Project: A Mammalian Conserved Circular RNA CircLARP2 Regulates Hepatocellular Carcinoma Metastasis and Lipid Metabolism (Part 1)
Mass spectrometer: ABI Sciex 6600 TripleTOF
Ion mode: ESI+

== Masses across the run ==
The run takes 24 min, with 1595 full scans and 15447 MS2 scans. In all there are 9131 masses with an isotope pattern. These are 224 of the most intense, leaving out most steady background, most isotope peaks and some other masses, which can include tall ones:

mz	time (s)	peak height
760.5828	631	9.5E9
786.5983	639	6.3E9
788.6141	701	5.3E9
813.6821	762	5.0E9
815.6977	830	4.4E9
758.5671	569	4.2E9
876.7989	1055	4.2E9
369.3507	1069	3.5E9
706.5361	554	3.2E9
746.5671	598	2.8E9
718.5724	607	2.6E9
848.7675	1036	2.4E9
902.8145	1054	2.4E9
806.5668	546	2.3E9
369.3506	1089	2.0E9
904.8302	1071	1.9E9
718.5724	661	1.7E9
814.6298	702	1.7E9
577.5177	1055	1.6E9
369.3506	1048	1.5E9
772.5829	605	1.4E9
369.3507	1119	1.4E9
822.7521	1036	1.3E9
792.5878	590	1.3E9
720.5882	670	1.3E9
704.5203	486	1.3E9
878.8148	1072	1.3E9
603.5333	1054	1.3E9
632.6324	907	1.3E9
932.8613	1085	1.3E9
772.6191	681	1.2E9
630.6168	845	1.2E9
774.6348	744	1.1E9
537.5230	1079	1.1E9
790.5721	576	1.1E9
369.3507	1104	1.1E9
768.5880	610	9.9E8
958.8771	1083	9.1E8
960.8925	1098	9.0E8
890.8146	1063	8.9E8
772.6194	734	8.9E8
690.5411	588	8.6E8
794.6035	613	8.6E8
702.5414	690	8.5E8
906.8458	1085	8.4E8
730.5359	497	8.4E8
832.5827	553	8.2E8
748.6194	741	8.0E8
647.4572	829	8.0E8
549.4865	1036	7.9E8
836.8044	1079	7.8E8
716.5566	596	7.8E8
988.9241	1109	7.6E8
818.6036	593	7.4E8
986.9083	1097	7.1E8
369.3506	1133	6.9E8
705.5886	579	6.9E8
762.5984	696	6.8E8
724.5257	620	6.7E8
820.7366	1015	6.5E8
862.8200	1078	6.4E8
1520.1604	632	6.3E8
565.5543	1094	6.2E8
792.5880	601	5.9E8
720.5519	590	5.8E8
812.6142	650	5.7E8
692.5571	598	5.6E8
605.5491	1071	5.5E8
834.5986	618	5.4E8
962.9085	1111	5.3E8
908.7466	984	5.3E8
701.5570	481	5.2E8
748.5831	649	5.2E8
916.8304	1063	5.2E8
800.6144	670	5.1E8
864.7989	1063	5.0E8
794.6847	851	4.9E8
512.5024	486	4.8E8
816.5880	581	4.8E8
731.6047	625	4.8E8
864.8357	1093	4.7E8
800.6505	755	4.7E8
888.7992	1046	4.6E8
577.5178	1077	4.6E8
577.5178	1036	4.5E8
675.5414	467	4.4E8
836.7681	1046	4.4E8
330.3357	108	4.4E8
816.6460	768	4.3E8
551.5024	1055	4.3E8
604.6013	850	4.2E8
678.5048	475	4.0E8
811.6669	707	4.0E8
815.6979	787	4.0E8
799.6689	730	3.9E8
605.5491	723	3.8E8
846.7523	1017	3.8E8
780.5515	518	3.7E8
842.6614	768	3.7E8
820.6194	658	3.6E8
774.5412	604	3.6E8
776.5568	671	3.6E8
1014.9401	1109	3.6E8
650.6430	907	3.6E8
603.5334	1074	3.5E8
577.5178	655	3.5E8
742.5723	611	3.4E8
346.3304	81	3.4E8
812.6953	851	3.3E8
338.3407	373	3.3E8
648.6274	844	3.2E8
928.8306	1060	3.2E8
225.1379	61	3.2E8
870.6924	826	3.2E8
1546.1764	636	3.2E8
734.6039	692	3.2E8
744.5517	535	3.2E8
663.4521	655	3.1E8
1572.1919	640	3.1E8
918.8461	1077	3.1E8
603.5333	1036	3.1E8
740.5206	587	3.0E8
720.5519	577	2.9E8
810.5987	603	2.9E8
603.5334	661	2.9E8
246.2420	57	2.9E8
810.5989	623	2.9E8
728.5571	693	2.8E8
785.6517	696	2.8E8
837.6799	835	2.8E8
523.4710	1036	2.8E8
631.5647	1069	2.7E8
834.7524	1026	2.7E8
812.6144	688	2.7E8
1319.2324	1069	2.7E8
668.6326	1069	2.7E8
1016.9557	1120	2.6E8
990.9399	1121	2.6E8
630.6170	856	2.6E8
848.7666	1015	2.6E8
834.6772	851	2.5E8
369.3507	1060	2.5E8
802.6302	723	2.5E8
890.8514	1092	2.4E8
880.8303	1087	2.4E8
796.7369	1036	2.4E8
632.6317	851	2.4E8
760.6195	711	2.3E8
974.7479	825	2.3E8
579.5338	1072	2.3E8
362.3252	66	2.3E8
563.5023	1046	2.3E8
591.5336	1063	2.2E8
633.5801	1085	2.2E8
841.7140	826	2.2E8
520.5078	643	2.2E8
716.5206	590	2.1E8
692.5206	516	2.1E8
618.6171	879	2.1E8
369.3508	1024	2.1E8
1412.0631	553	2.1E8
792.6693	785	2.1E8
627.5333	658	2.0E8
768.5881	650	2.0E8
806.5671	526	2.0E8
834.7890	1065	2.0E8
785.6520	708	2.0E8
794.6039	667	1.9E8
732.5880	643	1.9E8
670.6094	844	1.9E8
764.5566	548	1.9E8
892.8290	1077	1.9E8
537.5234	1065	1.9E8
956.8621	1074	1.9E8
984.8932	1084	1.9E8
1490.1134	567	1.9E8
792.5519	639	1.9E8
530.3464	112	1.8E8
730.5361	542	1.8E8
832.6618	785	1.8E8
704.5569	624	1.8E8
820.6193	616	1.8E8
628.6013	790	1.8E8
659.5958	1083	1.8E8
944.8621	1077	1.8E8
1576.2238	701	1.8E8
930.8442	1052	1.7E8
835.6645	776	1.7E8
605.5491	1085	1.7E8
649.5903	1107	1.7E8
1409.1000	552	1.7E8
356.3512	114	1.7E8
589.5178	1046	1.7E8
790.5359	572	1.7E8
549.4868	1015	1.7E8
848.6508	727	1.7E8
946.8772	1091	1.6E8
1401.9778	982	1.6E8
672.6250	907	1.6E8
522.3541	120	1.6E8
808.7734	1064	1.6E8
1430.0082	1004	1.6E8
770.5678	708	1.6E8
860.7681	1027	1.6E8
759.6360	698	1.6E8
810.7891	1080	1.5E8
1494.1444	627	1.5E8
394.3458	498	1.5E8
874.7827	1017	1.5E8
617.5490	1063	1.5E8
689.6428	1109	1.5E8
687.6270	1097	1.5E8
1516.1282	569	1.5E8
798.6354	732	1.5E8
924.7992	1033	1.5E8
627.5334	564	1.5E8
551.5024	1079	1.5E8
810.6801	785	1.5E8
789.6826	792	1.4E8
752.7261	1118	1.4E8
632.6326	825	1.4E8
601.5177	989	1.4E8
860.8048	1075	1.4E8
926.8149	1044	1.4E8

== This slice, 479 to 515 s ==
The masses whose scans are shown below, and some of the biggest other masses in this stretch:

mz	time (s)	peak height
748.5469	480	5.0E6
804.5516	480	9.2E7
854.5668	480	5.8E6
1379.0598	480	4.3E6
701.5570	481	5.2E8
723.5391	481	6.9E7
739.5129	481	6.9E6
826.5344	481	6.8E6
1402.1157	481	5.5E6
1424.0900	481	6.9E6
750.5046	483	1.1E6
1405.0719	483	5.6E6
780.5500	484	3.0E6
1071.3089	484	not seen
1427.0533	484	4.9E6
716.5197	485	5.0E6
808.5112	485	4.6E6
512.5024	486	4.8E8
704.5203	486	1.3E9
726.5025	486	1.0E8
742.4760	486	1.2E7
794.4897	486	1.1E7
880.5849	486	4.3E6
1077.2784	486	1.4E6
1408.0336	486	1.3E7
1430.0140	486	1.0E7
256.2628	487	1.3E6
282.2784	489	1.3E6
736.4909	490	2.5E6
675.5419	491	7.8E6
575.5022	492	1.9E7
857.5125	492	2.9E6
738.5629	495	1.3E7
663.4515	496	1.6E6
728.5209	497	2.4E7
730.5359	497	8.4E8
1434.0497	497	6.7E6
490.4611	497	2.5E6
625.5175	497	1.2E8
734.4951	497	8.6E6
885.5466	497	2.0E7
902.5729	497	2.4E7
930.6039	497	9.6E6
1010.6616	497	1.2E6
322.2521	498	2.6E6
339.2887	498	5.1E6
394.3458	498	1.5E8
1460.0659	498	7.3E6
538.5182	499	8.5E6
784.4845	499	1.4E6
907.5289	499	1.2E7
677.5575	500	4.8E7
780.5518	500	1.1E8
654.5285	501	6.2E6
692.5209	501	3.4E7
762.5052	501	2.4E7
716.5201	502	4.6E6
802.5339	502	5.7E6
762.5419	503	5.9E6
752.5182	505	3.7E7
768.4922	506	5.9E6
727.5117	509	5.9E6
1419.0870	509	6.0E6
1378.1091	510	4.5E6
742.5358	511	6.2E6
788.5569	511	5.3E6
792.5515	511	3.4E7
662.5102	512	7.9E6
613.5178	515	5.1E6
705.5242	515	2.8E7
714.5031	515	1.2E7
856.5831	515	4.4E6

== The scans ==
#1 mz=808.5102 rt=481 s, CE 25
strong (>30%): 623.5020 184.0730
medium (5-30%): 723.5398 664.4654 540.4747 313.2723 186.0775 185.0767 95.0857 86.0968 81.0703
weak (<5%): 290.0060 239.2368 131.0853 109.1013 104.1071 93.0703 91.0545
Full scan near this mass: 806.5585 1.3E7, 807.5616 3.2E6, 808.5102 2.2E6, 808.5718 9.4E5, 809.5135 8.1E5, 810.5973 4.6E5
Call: C44H75NO10P+; most likely C44H74NO10P as [M+H]+. No structure assigned.

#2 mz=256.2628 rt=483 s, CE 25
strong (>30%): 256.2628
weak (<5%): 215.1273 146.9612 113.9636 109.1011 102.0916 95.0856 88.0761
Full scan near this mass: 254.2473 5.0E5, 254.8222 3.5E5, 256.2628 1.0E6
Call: C16H34NO+; most likely C16H33NO as [M+H]+. No structure assigned. Confidence 0.94.
Annotated peaks: 256.2628: precursor; 109.1011: C8H13+; 102.0916: C5H12NO+ (loss of C11H22); 95.0856: C7H11+; 88.0761: C4H10NO+ (loss of C12H24)
Chance of each structure for C16H33NO [M+H]+: 31% Palmitamide, CCCCCCCCCCCCCCCC(N)=O; 69% something else

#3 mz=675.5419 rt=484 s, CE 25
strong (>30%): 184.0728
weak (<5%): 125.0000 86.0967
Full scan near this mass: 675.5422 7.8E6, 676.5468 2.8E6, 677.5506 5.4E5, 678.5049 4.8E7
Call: C37H76N2O6P+; most likely C37H75N2O6P as [M+H]+. No structure assigned. Confidence 0.96.
Annotated peaks: 184.0728: C5H15NO4P+

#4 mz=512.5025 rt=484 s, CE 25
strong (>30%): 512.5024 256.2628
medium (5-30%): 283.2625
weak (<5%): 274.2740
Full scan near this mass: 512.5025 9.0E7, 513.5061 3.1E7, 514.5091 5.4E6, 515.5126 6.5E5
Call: Ion formula C32H66NO3+; adduct and structure open. Confidence 0.99. Class: Fatty Acyls.
Annotated peaks: 512.5024: precursor; 283.2625: C18H35O2+; 274.2740: C16H36NO2+; 256.2628: C16H34NO+
Chance of each structure for C32H65NO3 [M+H]+: 11% 2-[dodecyl(2-hydroxyethyl)amino]ethyl hexadecanoate, CCCCCCCCCCCCCCCC(=O)OCCN(CCO)CCCCCCCCCCCC; 89% something else

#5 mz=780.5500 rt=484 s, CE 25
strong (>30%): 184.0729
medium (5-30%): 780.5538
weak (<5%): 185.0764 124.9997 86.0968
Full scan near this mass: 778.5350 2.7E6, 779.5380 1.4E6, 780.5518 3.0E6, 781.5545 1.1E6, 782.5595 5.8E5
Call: C44H79NO8P+; most likely C44H78NO8P as [M+H]+. No structure assigned. Confidence 1.00.
Annotated peaks: 780.5538: precursor; 184.0729: C5H15NO4P+

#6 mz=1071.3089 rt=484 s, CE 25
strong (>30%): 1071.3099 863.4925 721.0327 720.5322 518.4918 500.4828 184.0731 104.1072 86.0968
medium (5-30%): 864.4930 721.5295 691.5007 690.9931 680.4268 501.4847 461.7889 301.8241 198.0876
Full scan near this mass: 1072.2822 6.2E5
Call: By mass alone: 104.1072 C5H14NO+, 86.0968 C5H12N+.

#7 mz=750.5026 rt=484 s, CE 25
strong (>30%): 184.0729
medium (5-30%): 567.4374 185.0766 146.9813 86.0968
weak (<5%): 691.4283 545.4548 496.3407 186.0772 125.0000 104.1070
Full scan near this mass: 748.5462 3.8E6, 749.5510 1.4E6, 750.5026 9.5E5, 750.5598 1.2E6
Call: Ion formula C40H74NNaO8P+; adduct and structure open. Another ion of the same compound would help confirm this. Confidence 0.97.
Annotated peaks: 146.9813: C2H5NaO4P+; 86.0968: C5H12N+

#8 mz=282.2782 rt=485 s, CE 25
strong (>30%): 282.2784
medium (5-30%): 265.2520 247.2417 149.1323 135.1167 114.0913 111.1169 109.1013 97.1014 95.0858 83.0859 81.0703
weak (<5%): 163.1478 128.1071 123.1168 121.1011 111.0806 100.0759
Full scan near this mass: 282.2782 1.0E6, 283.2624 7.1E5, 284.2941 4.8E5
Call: Ion formula C18H36NO+; adduct and structure open. May be an in-source fragment. Confidence 1.00.
Annotated peaks: 282.2784: precursor; 265.2520: C18H33O+ (loss of NH3); 247.2417: C18H31+ (loss of H2O + NH3); 149.1323: C11H17+; 135.1167: C10H15+; 128.1071: C7H14NO+ (loss of C11H22); 123.1168: C9H15+ (loss of C9H21NO); 121.1011: C9H13+; 114.0913: C6H12NO+ (loss of C12H24); 111.1169: C8H15+ (loss of C10H21NO); 111.0806: C7H11O+ (loss of C11H25N); 109.1013: C8H13+ (loss of C10H23NO); 100.0759: C5H10NO+ (loss of C13H26); 97.1014: C7H13+ (loss of C11H23NO); 95.0858: C7H11+ (loss of C11H25NO); 83.0859: C6H11+ (loss of C12H25NO); 81.0703: C6H9+

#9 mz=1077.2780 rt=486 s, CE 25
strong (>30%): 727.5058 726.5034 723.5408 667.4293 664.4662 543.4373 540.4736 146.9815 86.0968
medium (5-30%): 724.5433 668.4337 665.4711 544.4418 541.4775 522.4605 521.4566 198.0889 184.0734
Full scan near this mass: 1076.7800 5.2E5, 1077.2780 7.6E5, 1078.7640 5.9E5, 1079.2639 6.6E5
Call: By mass alone: 86.0968 C5H12N+.

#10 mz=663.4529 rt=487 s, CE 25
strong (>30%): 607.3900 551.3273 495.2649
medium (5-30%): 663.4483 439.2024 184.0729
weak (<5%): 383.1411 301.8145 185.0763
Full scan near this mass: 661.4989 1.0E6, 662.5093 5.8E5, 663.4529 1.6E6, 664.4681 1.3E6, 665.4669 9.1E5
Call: Putatively Tris(2,4-di-tert-butylphenyl)phosphate (C42H63O4P, [M+H]+): CC(C)(C)c1ccc(OP(=O)(Oc2ccc(C(C)(C)C)cc2C(C)(C)C)Oc2ccc(C(C)(C)C)cc2C(C)(C)C)c(C(C)(C)C)c1.
Annotated peaks: 663.4483: precursor; 607.3900: C38H56O4P+ (loss of C4H8); 551.3273: C34H48O4P+ (loss of C8H16); 495.2649: C30H40O4P+ (loss of C12H24); 439.2024: C26H32O4P+; 383.1411: C22H24O4P+

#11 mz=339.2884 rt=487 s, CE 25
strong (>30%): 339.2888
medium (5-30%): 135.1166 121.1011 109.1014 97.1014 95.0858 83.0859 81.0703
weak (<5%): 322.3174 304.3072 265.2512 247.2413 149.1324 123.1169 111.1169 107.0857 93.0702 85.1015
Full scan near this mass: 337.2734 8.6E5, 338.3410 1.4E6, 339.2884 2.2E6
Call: Ion formula C21H39O3+; adduct and structure open. May be an in-source fragment. Confidence 1.00.
Annotated peaks: 339.2888: precursor; 247.2413: C18H31+ (loss of C3H8O3); 149.1324: C11H17+ (loss of C10H22O3); 135.1166: C10H15+; 123.1169: C9H15+; 121.1011: C9H13+; 111.1169: C8H15+; 109.1014: C8H13+; 107.0857: C8H11+; 97.1014: C7H13+; 95.0858: C7H11+; 93.0702: C7H9+; 85.1015: C6H13+; 83.0859: C6H11+; 81.0703: C6H9+

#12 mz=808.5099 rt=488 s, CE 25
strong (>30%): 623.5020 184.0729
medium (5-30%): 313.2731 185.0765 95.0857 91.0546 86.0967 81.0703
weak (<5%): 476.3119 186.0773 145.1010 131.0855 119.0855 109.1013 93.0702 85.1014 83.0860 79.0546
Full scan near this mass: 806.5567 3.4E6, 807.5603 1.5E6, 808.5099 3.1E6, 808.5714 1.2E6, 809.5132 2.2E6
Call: C44H75NO10P+; most likely C44H74NO10P as [M+H]+. No structure assigned. Confidence 0.99.
Annotated peaks: 313.2731: C19H37O3+; 184.0729: C5H15NO4P+; 119.0855: C9H11+; 95.0857: C7H11+; 93.0702: C7H9+; 91.0546: C7H7+; 86.0967: C5H12N+; 81.0703: C6H9+

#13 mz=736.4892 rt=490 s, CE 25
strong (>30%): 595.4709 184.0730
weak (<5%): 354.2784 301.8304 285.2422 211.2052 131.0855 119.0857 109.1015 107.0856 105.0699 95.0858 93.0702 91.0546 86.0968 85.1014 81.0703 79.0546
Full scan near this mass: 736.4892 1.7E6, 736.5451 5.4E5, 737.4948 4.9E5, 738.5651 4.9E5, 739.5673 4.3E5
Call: Ion formula C41H71NO8P+; adduct and structure open. Confidence 1.00. Class: Glycerophospholipids.
Annotated peaks: 184.0730: C5H15NO4P+; 95.0858: C7H11+

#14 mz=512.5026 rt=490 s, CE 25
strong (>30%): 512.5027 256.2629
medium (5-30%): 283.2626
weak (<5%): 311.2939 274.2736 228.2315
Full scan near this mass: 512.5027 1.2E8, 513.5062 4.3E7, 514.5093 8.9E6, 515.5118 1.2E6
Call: Ion formula C32H66NO3+; adduct and structure open. Confidence 0.99.
Annotated peaks: 512.5027: precursor; 311.2939: C20H39O2+; 283.2626: C18H35O2+; 256.2629: C16H34NO+; 228.2315: C14H30NO+

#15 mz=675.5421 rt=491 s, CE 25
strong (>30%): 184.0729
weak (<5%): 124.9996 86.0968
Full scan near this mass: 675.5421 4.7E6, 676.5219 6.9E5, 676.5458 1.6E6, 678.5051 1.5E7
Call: C37H76N2O6P+; most likely C37H75N2O6P as [M+H]+. No structure assigned. Confidence 0.96.
Annotated peaks: 184.0729: C5H15NO4P+

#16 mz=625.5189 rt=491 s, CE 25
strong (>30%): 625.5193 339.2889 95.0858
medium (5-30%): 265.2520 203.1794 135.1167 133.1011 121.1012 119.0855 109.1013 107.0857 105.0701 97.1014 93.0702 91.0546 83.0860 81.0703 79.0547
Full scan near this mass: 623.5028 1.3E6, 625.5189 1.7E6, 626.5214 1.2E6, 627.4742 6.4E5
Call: Ion formula C41H69O4+; adduct and structure open. Confidence 0.98.
Annotated peaks: 625.5193: precursor; 339.2889: C21H39O3+; 265.2520: C18H33O+; 203.1794: C15H23+; 135.1167: C10H15+; 133.1011: C10H13+; 121.1012: C9H13+; 119.0855: C9H11+; 109.1013: C8H13+; 107.0857: C8H11+; 105.0701: C8H9+; 97.1014: C7H13+; 95.0858: C7H11+; 93.0702: C7H9+; 91.0546: C7H7+; 83.0860: C6H11+; 81.0703: C6H9+; 79.0547: C6H7+

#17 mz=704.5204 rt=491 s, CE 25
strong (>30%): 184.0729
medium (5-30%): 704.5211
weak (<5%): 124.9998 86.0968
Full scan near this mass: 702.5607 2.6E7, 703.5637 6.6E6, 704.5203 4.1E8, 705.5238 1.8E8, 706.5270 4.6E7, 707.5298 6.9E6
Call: [M+H]+ of PC 30:1, C38H74NO8P. Confidence 0.99.
Annotated peaks: 704.5211: precursor; 184.0729: C5H15NO4P+

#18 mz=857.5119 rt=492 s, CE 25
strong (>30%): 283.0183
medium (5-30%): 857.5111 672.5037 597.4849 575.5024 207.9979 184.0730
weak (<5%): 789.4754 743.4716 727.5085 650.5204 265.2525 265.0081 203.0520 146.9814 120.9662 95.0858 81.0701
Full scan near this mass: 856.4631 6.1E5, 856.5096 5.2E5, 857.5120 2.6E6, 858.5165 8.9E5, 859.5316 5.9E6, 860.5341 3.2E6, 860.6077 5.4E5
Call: C43H79NaO13P+; most likely C43H79O13P as [M+Na]+. No structure assigned. Confidence 0.93.
Annotated peaks: 857.5111: precursor; 283.0183: C6H13NaO9P+

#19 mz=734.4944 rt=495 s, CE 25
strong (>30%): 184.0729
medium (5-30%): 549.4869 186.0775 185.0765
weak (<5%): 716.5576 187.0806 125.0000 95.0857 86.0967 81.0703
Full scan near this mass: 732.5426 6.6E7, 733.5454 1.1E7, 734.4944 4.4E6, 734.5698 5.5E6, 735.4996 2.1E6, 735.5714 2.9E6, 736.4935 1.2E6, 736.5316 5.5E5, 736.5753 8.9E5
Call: C38H73NO10P+; most likely C38H72NO10P as [M+H]+. No structure assigned. Confidence 0.99. Class: Glycerophospholipids.
Annotated peaks: 549.4869: C35H65O4+ (loss of C3H8NO6P); 184.0729: C5H15NO4P+

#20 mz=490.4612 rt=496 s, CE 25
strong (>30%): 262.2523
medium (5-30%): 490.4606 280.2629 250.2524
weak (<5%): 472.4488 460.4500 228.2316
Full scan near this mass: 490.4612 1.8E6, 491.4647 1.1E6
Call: Ion formula C32H60NO2+; adduct and structure open. Confidence 0.96.
Annotated peaks: 490.4606: precursor; 280.2629: C18H34NO+; 262.2523: C18H32N+; 250.2524: C17H32N+

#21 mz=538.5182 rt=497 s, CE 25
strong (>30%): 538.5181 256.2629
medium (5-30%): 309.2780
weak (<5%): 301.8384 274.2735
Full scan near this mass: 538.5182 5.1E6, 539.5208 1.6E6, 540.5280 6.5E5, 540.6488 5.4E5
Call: Ion formula C34H68NO3+; adduct and structure open. Confidence 0.99.
Annotated peaks: 538.5181: precursor; 309.2780: C20H37O2+; 274.2735: C16H36NO2+; 256.2629: C16H34NO+
Chance of each structure for C34H67NO3 [M+H]+: 13% CCCCCCCCC=CCCCCCCCC(=O)OCCN(CCO)CCCCCCCCCCCC (in silico); 87% something else

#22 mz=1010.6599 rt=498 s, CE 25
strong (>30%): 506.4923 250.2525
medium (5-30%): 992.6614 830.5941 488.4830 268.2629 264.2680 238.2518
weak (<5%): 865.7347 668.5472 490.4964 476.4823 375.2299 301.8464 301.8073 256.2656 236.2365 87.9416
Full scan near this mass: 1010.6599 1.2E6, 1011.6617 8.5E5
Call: C51H96NO18+; most likely C51H95NO18 as [M+H]+. No structure assigned. Confidence 0.99. Class: Sphingolipids.
Annotated peaks: 506.4923: C33H64NO2+; 488.4830: C33H62NO+; 268.2629: C17H34NO+; 264.2680: C18H34N+; 250.2525: C17H32N+
Chance of each structure for C51H95NO18 [M+H]+: 28% CCCCCCCCCCCCC=CC(O)C(COC1OC(CO)C(OC2OC(CO)C(OC3OC(CO)C(O)C(O)C3O)C(O)C2O)C(O)C1O)NC(=O)CCCCCCCCCCCCCCC; 72% something else

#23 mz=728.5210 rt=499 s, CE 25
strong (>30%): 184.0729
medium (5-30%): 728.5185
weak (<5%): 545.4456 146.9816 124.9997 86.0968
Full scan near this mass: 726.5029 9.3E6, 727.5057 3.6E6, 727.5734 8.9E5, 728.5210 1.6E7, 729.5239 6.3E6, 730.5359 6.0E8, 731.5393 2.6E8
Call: [M+H]+ of PC 32:3, C40H74NO8P (rule-based lipid annotation).
Annotated peaks: 728.5185: precursor; 184.0729: C5H15NO4P+

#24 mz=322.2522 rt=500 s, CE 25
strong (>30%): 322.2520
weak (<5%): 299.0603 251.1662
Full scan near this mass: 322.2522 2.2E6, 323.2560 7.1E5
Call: Reads as siloxane background ion. Confidence 0.95.

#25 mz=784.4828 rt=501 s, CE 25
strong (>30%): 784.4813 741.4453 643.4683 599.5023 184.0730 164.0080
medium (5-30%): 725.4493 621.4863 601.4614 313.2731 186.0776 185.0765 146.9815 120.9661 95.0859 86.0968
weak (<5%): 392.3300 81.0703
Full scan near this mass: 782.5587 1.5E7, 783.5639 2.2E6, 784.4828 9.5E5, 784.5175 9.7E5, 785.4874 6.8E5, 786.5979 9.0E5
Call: By mass alone: 95.0859 C7H11+, 86.0968 C5H12N+. The spectrum may be mixed.

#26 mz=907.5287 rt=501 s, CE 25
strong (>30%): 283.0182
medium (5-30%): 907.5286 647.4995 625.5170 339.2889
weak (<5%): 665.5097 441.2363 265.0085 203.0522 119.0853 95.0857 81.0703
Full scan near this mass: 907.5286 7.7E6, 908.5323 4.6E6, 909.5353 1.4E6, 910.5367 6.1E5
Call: C47H81NaO13P+; most likely C47H81O13P as [M+Na]+. No structure assigned. Confidence 0.98.
Annotated peaks: 907.5286: precursor; 339.2889: C21H39O3+; 283.0182: C6H13NaO9P+

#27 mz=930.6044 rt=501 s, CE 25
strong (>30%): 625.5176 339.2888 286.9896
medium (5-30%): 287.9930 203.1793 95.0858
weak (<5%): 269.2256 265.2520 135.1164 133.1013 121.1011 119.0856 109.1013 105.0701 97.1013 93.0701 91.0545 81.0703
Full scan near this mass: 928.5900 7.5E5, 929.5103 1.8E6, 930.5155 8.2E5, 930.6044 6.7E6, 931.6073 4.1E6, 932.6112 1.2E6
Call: A weak lead: PI 40:5, C49H85O13P, [M+NH4]+. Confidence 0.53.
Annotated peaks: 339.2888: C21H39O3+; 265.2520: C18H33O+; 203.1793: C15H23+; 121.1011: C9H13+; 119.0856: C9H11+; 95.0858: C7H11+; 81.0703: C6H9+

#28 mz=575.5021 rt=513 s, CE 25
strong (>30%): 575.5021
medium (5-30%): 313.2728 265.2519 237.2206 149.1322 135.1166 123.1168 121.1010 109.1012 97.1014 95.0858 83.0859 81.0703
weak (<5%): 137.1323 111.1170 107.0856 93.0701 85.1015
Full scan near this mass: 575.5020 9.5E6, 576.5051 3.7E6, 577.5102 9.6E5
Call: Ion formula probably C37H67O4+. This scan alone may not settle the call. Confidence 0.79.
Annotated peaks: 575.5021: precursor; 265.2519: C18H33O+; 237.2206: C16H29O+; 149.1322: C11H17+; 137.1323: C10H17+; 135.1166: C10H15+; 123.1168: C9H15+; 121.1010: C9H13+; 111.1170: C8H15+; 109.1012: C8H13+; 107.0856: C8H11+; 97.1014: C7H13+; 95.0858: C7H11+; 93.0701: C7H9+; 85.1015: C6H13+; 83.0859: C6H11+; 81.0703: C6H9+

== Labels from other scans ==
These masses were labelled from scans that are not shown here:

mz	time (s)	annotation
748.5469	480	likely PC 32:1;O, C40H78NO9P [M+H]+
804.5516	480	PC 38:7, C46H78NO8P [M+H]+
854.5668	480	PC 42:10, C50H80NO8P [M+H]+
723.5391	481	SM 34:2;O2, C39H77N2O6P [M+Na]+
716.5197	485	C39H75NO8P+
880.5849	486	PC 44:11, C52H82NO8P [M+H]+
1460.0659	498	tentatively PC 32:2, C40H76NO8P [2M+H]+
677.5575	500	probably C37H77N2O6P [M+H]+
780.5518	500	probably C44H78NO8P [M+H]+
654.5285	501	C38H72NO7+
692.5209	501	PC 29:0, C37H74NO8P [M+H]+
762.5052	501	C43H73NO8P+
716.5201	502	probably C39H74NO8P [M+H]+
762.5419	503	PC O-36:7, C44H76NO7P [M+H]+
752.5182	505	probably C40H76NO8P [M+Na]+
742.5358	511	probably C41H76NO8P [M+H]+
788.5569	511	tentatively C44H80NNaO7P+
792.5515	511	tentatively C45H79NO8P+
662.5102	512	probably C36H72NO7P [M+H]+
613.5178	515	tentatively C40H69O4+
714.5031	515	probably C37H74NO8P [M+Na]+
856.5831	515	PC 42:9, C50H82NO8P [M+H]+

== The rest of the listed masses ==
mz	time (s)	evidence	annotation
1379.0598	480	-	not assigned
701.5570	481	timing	probably [M+H]+ of the molecule that gives 723.5391 (SM 34:2;O2)
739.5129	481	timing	probably [M+K]+ of the molecule that gives 723.5391 (SM 34:2;O2)
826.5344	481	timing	probably [M+Na]+ of the molecule that gives 804.5516 (PC 38:7)
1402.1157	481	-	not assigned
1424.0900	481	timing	probably [2M+Na]+ of the molecule that gives 723.5391 (SM 34:2;O2)
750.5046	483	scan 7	probably C40H74NNaO8P+
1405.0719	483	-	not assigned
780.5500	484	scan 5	probably C44H78NO8P [M+H]+
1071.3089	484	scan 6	not assigned
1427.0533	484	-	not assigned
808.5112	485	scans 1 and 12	probably C44H74NO10P [M+H]+
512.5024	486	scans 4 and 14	C32H66NO3+
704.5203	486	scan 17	PC 30:1, C38H74NO8P [M+H]+
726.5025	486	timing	probably [M+Na]+ of the molecule that gives 704.5203 (PC 30:1)
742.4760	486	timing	probably [M+K]+ of the molecule that gives 704.5203 (PC 30:1)
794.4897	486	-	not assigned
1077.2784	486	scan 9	not assigned
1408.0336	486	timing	probably [2M+H]+ of the molecule that gives 704.5203 (PC 30:1)
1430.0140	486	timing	probably [2M+Na]+ of the molecule that gives 704.5203 (PC 30:1)
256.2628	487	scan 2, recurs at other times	probably C16H33NO [M+H]+ (perhaps background, or a peak's tail)
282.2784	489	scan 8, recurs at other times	C18H36NO+ (perhaps background, or a peak's tail)
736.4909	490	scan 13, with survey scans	probably an isotope peak of 734.4951, and not the ion that its scan alone suggests
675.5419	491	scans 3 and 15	probably C37H75N2O6P [M+H]+
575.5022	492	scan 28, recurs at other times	tentatively C37H67O4+ (perhaps background, or a peak's tail)
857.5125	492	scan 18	probably C43H79O13P [M+Na]+
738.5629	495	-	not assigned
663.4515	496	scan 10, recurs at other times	putatively Tris(2,4-di-tert-butylphenyl)phosphate, C42H63O4P [M+H]+, usually a lab contaminant (perhaps background, or a peak's tail)
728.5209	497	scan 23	PC 32:3, C40H74NO8P [M+H]+
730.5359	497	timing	probably [M+H]+ of the molecule that gives 1460.0659 (tentatively PC 32:2)
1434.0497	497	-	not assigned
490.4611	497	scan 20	C32H60NO2+
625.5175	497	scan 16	C41H69O4+
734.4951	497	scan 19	probably C38H72NO10P [M+H]+
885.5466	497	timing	probably [M+H]+ of the molecule that gives 907.5289 (C47H81O13P)
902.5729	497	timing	probably [M+NH4]+ of the molecule that gives 907.5289 (C47H81O13P)
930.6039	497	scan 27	tentatively PI 40:5, C49H85O13P [M+NH4]+
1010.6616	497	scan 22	probably C51H95NO18 [M+H]+
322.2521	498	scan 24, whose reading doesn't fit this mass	not assigned
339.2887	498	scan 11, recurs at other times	C21H39O3+ (perhaps background, or a peak's tail)
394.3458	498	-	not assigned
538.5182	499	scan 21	C34H68NO3+
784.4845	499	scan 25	not assigned
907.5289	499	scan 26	probably C47H81O13P [M+Na]+
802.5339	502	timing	probably [M+Na]+ of the molecule that gives 780.5518 (C44H78NO8P)
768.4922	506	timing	probably [M+K]+ of the molecule that gives 752.5182 (C40H76NO8P)
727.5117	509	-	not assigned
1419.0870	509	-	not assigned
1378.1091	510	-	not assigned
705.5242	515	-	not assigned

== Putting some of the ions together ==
- At 480 s, 2 masses probably come from one molecule, PC 38:7 (C46H78NO8P): 804.5516 [M+H]+ and 826.5344 [M+Na]+.
- At 481 s, 4 masses probably come from one molecule, SM 34:2;O2 (C39H77N2O6P): 723.5391 [M+Na]+, 701.5570 [M+H]+, 739.5129 [M+K]+ and 1424.0900 [2M+Na]+.
- At 486 s, 5 masses probably come from one molecule, PC 30:1 (C38H74NO8P): 704.5203 [M+H]+, 726.5025 [M+Na]+, 742.4760 [M+K]+, 1408.0336 [2M+H]+ and 1430.0140 [2M+Na]+.
- At 498 s, 2 masses probably come from one molecule, tentatively PC 32:2 (C40H76NO8P): 1460.0659 [2M+H]+ and 730.5359 [M+H]+.
- At 499 s, 3 masses probably come from one molecule, C47H81O13P: 907.5289 [M+Na]+, 885.5466 [M+H]+ and 902.5729 [M+NH4]+.
- At 500 s, 2 masses probably come from one molecule, C44H78NO8P: 780.5518 [M+H]+ and 802.5339 [M+Na]+.
- At 505 s, 2 masses probably come from one molecule, C40H76NO8P: 752.5182 [M+Na]+ and 768.4922 [M+K]+.